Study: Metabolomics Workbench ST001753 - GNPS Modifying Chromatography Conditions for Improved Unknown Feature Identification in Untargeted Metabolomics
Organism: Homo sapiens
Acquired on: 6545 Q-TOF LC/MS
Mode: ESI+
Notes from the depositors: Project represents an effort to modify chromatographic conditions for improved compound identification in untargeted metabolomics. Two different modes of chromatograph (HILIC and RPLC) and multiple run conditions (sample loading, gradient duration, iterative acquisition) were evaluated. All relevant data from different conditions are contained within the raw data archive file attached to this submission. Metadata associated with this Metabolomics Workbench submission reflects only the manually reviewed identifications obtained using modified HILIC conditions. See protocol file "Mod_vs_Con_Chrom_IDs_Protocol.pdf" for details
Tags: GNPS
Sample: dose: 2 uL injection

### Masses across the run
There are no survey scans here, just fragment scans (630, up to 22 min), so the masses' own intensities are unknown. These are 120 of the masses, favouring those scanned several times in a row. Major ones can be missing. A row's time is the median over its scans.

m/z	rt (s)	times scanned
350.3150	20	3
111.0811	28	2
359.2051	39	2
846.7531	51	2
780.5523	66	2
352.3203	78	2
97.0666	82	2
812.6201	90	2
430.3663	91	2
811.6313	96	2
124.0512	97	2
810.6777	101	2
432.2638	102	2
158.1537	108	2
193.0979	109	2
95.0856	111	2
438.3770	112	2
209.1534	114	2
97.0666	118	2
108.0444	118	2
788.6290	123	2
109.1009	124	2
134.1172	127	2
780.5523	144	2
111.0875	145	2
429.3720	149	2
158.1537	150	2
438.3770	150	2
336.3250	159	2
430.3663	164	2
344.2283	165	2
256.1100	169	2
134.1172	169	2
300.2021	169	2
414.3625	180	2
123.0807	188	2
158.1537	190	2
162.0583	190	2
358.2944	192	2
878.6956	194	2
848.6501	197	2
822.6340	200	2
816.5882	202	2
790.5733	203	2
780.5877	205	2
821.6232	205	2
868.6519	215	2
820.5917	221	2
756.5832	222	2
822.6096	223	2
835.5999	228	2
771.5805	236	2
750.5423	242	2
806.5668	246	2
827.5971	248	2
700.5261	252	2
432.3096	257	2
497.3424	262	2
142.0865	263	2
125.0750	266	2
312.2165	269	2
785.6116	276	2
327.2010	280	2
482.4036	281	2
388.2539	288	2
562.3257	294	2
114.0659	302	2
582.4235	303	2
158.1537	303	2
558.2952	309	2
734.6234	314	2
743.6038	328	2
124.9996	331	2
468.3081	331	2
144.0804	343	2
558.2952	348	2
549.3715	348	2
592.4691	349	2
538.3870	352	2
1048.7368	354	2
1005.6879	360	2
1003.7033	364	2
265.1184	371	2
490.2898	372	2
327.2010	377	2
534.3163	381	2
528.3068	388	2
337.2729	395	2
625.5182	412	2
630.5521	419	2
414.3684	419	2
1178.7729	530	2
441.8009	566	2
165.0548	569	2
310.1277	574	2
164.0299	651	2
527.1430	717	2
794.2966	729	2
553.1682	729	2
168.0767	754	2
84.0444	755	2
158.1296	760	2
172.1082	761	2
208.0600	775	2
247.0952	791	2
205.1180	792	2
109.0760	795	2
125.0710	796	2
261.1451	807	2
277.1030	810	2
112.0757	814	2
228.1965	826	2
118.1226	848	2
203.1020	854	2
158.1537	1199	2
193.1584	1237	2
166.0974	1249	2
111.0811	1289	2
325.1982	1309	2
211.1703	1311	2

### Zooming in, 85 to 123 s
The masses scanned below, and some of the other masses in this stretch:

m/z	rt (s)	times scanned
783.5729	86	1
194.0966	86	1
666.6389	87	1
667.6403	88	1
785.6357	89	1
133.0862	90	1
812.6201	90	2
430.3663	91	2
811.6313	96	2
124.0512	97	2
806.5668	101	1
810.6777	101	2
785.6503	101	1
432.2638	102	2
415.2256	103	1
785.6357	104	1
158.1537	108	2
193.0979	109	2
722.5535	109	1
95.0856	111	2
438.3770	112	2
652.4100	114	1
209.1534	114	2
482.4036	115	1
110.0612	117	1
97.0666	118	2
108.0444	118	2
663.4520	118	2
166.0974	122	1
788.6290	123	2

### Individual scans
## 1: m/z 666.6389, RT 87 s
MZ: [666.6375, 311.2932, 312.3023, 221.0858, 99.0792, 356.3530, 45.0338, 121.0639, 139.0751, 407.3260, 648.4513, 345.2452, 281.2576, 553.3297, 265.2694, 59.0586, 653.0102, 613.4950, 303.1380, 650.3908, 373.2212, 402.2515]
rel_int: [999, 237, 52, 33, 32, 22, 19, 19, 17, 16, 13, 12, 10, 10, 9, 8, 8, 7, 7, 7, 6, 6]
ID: Tentative composition C42H84NO4+. Estimated probability 0.70.
Peak assignments:
- 45.0338 C2H5O+
- 99.0792 C6H11O+
- 121.0639 C8H9O+
- 139.0751 C8H11O2+
- 311.2932 C20H39O2+
- 356.3530 C22H46NO2+
- 666.6375 precursor
Ranked candidates for C42H84NO4 [M]+:
- dimethylbis[2-(octadecanoyloxy)ethyl]azanium, CCCCCCCCCCCCCCCCCC(=O)OCC[N+](C)(C)CCOC(=O)CCCCCCCCCCCCCCCCC, p=34%
- something else, p=66%

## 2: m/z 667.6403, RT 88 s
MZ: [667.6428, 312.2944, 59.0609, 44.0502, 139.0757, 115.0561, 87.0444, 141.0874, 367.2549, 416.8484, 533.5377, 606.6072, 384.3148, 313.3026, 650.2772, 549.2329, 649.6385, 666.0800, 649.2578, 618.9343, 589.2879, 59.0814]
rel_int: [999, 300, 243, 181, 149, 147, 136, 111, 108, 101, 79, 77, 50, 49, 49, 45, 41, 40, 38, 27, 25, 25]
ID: Tentative composition C42H84NO4+. The selected precursor is its M+1 isotope peak.

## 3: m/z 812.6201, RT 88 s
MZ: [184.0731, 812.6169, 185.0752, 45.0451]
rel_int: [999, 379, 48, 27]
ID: phosphatidylcholine; PC 38:3; C46H86NO8P; [M+H]+. Only the total of carbons and double bonds is known.
Peak assignments:
- 184.0731 C5H15NO4P+
- 812.6169 precursor

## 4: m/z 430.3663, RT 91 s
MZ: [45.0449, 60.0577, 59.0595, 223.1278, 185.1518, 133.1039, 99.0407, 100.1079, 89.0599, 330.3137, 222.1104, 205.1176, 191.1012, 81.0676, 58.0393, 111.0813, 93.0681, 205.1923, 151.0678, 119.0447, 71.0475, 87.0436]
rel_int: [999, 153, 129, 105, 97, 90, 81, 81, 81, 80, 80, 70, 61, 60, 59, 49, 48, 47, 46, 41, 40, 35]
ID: Small ions: 89.0599 C4H9O2+, 59.0595 C2H7N2+.

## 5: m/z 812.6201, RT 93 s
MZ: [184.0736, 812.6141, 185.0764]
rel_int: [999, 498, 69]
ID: Level 3: PC 38:3 | C46H86NO8P | [M+H]+.
Peak assignments:
- 184.0736 C5H15NO4P+
- 812.6141 precursor

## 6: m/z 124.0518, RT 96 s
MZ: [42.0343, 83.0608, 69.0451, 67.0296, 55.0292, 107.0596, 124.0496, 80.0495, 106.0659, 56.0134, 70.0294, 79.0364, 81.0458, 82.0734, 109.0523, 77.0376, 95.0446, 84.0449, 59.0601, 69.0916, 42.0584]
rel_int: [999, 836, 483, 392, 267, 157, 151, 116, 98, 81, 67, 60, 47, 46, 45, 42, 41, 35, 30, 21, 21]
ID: Small ions: 80.0495 C5H6N+, 70.0294 C3H4NO+, 69.0451 C3H5N2+, 67.0296 C3H3N2+, 56.0134 C2H2NO+, 55.0292 C2H3N2+, 42.0343 C2H4N+.

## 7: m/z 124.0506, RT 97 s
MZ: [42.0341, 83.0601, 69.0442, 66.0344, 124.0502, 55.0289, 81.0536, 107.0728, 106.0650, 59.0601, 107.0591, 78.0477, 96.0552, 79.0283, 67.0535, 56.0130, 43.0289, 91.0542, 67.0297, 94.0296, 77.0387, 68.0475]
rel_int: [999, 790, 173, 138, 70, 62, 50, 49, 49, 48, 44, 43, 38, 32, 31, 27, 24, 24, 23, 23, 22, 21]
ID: C5H6N3O+; most likely C5H5N3O as [M+H]+. No structure assigned. Estimated probability 0.93.
Peak assignments:
- 42.0341 C2H4N+ (loss of C3H2N2O)
- 55.0289 C2H3N2+ (loss of C3H3NO)
- 66.0344 C4H4N+ (loss of CH2N2O)
- 69.0442 C3H5N2+ (loss of C2HNO)
- 124.0502 precursor

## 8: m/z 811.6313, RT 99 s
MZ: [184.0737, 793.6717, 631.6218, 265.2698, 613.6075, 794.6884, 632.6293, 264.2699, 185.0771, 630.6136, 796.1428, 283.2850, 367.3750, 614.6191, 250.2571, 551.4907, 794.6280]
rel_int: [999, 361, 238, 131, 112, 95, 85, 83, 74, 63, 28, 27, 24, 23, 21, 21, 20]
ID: Tentative composition C46H88N2O7P+. Estimated probability 0.65.
Peak assignments:
- 184.0737 C5H15NO4P+
- 264.2699 C18H34N+

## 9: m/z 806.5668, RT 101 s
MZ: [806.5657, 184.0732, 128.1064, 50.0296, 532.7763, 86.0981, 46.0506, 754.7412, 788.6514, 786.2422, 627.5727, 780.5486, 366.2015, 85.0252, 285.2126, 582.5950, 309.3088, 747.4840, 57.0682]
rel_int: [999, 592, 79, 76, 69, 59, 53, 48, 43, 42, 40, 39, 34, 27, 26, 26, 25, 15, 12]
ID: Lipid: PC 38:6 (C46H80NO8P, [M+H]+).
Peak assignments:
- 128.1064 C7H14NO+
- 184.0732 C5H15NO4P+
- 366.2015 C16H33NO6P+
- 582.5950 C41H76N+
- 627.5727 C42H75O3+
- 780.5486 C44H79NO8P+ (loss of C2H2)
- 806.5657 precursor

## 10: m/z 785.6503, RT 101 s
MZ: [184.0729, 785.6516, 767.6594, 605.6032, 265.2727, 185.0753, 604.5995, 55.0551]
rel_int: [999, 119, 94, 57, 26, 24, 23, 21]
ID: Level 3: SM 40:2;O2 | C45H89N2O6P | [M+H]+. Sum composition; the individual chains are not resolved.
Peak assignments:
- 184.0729 C5H15NO4P+
- 605.6032 C44H77+
- 785.6516 precursor

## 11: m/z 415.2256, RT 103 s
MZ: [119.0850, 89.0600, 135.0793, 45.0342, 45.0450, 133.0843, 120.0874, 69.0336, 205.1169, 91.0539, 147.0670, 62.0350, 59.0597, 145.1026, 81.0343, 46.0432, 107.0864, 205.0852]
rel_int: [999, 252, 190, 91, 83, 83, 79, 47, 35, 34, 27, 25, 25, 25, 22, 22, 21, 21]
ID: Small ions: 119.0850 C9H11+, 89.0600 C4H9O2+, 45.0342 C2H5O+.

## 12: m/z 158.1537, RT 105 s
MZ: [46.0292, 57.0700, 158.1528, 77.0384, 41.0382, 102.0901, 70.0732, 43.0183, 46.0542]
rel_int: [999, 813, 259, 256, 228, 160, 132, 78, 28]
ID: C9H20NO+; most likely C9H19NO as [M+H]+. No structure assigned. Estimated probability 0.97. Class: Carboxylic acids and derivatives.
Peak assignments:
- 41.0382 C3H5+
- 43.0183 C2H3O+
- 46.0292 CH4NO+
- 57.0700 C4H9+
- 102.0901 C5H12NO+ (loss of C4H8)
- 158.1528 precursor

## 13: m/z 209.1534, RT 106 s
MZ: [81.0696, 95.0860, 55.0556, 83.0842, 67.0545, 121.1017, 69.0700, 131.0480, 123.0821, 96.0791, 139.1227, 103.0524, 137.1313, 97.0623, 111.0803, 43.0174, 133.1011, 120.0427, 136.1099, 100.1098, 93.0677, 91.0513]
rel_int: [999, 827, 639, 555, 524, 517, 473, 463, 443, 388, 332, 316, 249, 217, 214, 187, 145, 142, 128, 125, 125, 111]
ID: C13H21O2+; most likely C13H20O2 as [M+H]+. No structure assigned. Estimated probability 0.80.
Peak assignments:
- 43.0174 C2H3O+
- 67.0545 C5H7+
- 69.0700 C5H9+
- 81.0696 C6H9+
- 95.0860 C7H11+
- 111.0803 C7H11O+ (loss of C6H10O)
- 121.1017 C9H13+ (loss of C4H8O2)
- 133.1011 C10H13+ (loss of C3H8O2)
- 137.1313 C10H17+ (loss of C3H4O2)
Ranked candidates for C13H20O2 [M+H]+:
- CC(=O)C=CC12OC1(C)CCCC2(C)C, p=47%
- something else, p=53%

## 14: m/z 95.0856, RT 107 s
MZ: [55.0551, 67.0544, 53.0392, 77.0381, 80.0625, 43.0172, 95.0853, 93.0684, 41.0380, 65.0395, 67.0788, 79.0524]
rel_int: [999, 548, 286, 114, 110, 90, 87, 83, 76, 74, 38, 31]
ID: Ion formula C7H11+; adduct and structure open. Estimated probability 1.00.
Peak assignments:
- 41.0380 C3H5+ (loss of C4H6)
- 53.0392 C4H5+ (loss of C3H6)
- 55.0551 C4H7+ (loss of C3H4)
- 65.0395 C5H5+ (loss of C2H6)
- 67.0544 C5H7+ (loss of C2H4)
- 95.0853 precursor

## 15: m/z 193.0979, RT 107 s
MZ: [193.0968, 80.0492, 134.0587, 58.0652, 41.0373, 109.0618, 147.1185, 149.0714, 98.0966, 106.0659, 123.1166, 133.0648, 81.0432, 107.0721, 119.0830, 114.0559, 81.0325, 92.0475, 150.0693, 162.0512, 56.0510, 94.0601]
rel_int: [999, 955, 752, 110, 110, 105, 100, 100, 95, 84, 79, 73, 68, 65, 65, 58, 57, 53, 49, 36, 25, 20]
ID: C10H12N2O2, [M+H]+: 3-Hydroxycotinine or an isomer (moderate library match). CN1C(=O)C(O)CC1c1cccnc1.
Peak assignments:
- 58.0652 C3H8N+
- 80.0492 C5H6N+
- 106.0659 C7H8N+ (loss of C3H5NO2)
- 114.0559 C5H8NO2+ (loss of C5H5N)
- 134.0587 C8H8NO+ (loss of C2H5NO)
- 149.0714 C8H9N2O+ (loss of C2H4O)
- 193.0968 precursor

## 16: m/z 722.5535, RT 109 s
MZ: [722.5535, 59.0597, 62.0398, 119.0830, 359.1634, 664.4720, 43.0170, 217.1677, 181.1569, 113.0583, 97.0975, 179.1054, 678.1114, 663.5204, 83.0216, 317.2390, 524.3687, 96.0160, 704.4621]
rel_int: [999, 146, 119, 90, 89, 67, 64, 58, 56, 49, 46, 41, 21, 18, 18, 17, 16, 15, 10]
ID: Ion formula C40H77NNaO8+; adduct and structure open. Another ion of the same compound would help confirm this.

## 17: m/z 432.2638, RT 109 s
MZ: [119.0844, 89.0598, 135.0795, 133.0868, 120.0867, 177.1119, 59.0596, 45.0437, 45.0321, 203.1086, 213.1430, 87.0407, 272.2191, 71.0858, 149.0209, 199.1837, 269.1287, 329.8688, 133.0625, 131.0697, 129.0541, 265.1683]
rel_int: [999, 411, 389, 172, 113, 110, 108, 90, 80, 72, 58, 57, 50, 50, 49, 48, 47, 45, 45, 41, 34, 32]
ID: Small ions: 89.0598 C4H9O2+, 59.0596 C2H7N2+.

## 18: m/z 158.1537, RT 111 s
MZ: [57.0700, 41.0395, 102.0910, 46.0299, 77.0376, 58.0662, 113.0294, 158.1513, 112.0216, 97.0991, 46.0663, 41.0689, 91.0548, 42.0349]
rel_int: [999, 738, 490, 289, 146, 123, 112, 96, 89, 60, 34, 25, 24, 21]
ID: C9H20NO+; most likely C9H19NO as [M+H]+. No structure assigned. Estimated probability 0.96. Class: Carboxylic acids and derivatives.
Peak assignments:
- 41.0395 C3H5+
- 46.0299 CH4NO+
- 57.0700 C4H9+
- 58.0662 C3H8N+
- 102.0910 C5H12NO+ (loss of C4H8)

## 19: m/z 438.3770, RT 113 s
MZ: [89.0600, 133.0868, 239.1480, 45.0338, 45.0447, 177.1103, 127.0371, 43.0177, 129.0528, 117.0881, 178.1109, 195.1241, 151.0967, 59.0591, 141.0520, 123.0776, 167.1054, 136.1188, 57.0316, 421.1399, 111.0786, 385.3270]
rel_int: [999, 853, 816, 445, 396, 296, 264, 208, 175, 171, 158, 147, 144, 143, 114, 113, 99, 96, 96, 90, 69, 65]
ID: [M+NH4]+ of C23H48O6; a weak lead is 2-[2-[2-[2-(2-tridecoxyethoxy)ethoxy]ethoxy]ethoxy]ethanol, CCCCCCCCCCCCCOCCOCCOCCOCCOCCO or something close to it. Estimated probability 0.51. Class: Organooxygen compounds.
Peak assignments:
- 43.0177 C2H3O+
- 45.0338 C2H5O+
- 151.0967 C6H15O4+
- 167.1054 C10H15O2+
- 239.1480 C10H23O6+
Ranked candidates for C23H48O6 [M+NH4]+:
- 2-[2-[2-[2-(2-tridecoxyethoxy)ethoxy]ethoxy]ethoxy]ethanol, CCCCCCCCCCCCCOCCOCCOCCOCCOCCO, p=18%
- CCCCCCCCCCCC(C)OCCOCCOCCOCCOCCO (in silico), p=5%
- something else, p=77%

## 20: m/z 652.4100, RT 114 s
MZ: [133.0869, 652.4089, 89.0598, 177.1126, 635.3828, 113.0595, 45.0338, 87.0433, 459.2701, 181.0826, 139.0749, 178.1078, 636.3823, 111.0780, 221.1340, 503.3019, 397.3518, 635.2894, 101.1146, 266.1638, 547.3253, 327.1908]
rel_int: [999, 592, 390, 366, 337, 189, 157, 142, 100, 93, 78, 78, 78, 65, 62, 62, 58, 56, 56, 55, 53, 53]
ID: Likely HO-PEG14-OH, OCCOCCOCCOCCOCCOCCOCCOCCOCCOCCOCCOCCOCCOCCO (C28H58O15, [M+NH4]+). Estimated probability 0.79. Class: Organooxygen compounds.
Peak assignments:
- 45.0338 C2H5O+
- 87.0433 C4H7O2+
- 89.0598 C4H9O2+
- 113.0595 C6H9O2+
- 133.0869 C6H13O3+
- 139.0749 C8H11O2+
- 177.1126 C8H17O4+
- 178.1078 C7H16NO4+
- 503.3019 C22H47O12+
- 635.3828 C28H59O15+ (loss of NH3)
- 636.3823 C27H58NO15+ (loss of CH4)
- 652.4089 precursor
Ranked candidates for C28H58O15 [M+NH4]+:
- HO-PEG14-OH, OCCOCCOCCOCCOCCOCCOCCOCCOCCOCCOCCOCCOCCOCCO, p=79%
- something else, p=21%

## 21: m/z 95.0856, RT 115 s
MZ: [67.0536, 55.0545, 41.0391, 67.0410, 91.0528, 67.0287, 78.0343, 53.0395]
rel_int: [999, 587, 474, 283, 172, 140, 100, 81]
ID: Ion formula C7H11+; adduct and structure open. Estimated probability 0.92.
Peak assignments:
- 41.0391 C3H5+ (loss of C4H6)
- 53.0395 C4H5+ (loss of C3H6)
- 55.0545 C4H7+ (loss of C3H4)
- 67.0536 C5H7+ (loss of C2H4)

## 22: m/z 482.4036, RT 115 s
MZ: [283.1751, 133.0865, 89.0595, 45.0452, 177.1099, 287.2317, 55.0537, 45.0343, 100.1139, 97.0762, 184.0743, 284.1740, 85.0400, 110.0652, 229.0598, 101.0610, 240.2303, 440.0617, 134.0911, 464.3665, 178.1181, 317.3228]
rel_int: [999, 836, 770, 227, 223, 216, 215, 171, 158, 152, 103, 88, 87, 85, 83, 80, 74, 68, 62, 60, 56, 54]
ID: Small ions: 133.0865 C6H13O3+, 97.0762 C5H9N2+, 89.0595 C4H9O2+, 85.0400 C3H5N2O+, 55.0537 C4H7+, 45.0343 C2H5O+.

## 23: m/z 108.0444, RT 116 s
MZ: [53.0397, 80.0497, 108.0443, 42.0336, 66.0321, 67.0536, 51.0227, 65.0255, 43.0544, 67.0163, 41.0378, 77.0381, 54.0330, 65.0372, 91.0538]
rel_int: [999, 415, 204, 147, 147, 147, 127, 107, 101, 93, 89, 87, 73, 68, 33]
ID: Ion formula C6H6NO+; adduct and structure open. Estimated probability 1.00.
Peak assignments:
- 41.0378 C3H5+ (loss of C3HNO)
- 42.0336 C2H4N+ (loss of C4H2O)
- 51.0227 C4H3+ (loss of C2H3NO)
- 53.0397 C4H5+ (loss of C2HNO)
- 54.0330 C3H4N+ (loss of C3H2O)
- 65.0255 C4H3N+•
- 80.0497 C5H6N+ (loss of CO)
- 108.0443 precursor

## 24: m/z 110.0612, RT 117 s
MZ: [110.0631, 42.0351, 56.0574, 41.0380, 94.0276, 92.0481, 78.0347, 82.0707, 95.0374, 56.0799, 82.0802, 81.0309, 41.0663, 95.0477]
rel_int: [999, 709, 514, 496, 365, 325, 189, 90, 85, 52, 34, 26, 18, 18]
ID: Losses from the precursor: CH4O to 78.0347. Small ions: 78.0347 C5H4N+, 41.0380 C3H5+.

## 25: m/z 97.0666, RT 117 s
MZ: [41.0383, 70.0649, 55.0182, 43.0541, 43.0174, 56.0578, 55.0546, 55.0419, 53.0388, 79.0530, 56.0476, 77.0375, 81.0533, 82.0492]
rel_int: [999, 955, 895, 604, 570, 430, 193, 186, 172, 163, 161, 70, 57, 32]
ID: Small ions: 55.0546 C4H7+, 55.0182 C3H3O+, 53.0388 C4H5+, 43.0541 C3H7+.

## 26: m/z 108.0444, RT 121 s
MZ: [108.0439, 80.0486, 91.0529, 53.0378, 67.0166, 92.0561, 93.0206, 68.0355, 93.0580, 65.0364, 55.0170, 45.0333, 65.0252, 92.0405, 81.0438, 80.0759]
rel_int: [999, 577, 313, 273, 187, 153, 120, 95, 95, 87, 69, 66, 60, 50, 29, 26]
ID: Ion formula C6H6NO+; adduct and structure open. Estimated probability 0.98.
Peak assignments:
- 53.0378 C4H5+ (loss of C2HNO)
- 55.0170 C3H3O+ (loss of C3H3N)
- 65.0252 C4H3N+•
- 67.0166 C4H3O+ (loss of C2H3N)
- 80.0486 C5H6N+ (loss of CO)
- 93.0206 C5H3NO+•
- 108.0439 precursor

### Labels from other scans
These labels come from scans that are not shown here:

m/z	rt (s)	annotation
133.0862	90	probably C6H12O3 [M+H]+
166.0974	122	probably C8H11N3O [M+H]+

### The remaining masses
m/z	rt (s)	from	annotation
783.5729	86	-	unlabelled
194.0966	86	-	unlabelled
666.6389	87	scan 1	tentatively C42H84NO4+
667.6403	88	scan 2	perhaps an isotope peak of C42H84NO4+
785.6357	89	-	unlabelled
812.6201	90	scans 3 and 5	PC 38:3, C46H86NO8P [M+H]+
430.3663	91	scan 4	unlabelled
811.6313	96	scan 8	tentatively C46H88N2O7P+
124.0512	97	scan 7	probably C5H5N3O [M+H]+
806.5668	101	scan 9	PC 38:6, C46H80NO8P [M+H]+
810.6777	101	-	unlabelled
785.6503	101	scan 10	SM 40:2;O2, C45H89N2O6P [M+H]+
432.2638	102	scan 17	unlabelled
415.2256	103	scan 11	unlabelled
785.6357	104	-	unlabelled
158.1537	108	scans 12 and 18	probably C9H19NO [M+H]+
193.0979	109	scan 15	tentatively 3-Hydroxycotinine or an isomer, C10H12N2O2 [M+H]+
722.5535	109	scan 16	probably C40H77NNaO8+
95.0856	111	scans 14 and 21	C7H11+
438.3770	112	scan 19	tentatively 2-[2-[2-[2-(2-tridecoxyethoxy)ethoxy]ethoxy]ethoxy]ethanol or an isomer, C23H48O6 [M+NH4]+, usually a lab contaminant
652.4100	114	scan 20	likely HO-PEG14-OH, C28H58O15 [M+NH4]+, usually a lab contaminant
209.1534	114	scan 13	probably C13H20O2 [M+H]+
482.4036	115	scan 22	unlabelled
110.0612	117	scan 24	unlabelled
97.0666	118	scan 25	unlabelled
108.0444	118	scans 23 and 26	C6H6NO+
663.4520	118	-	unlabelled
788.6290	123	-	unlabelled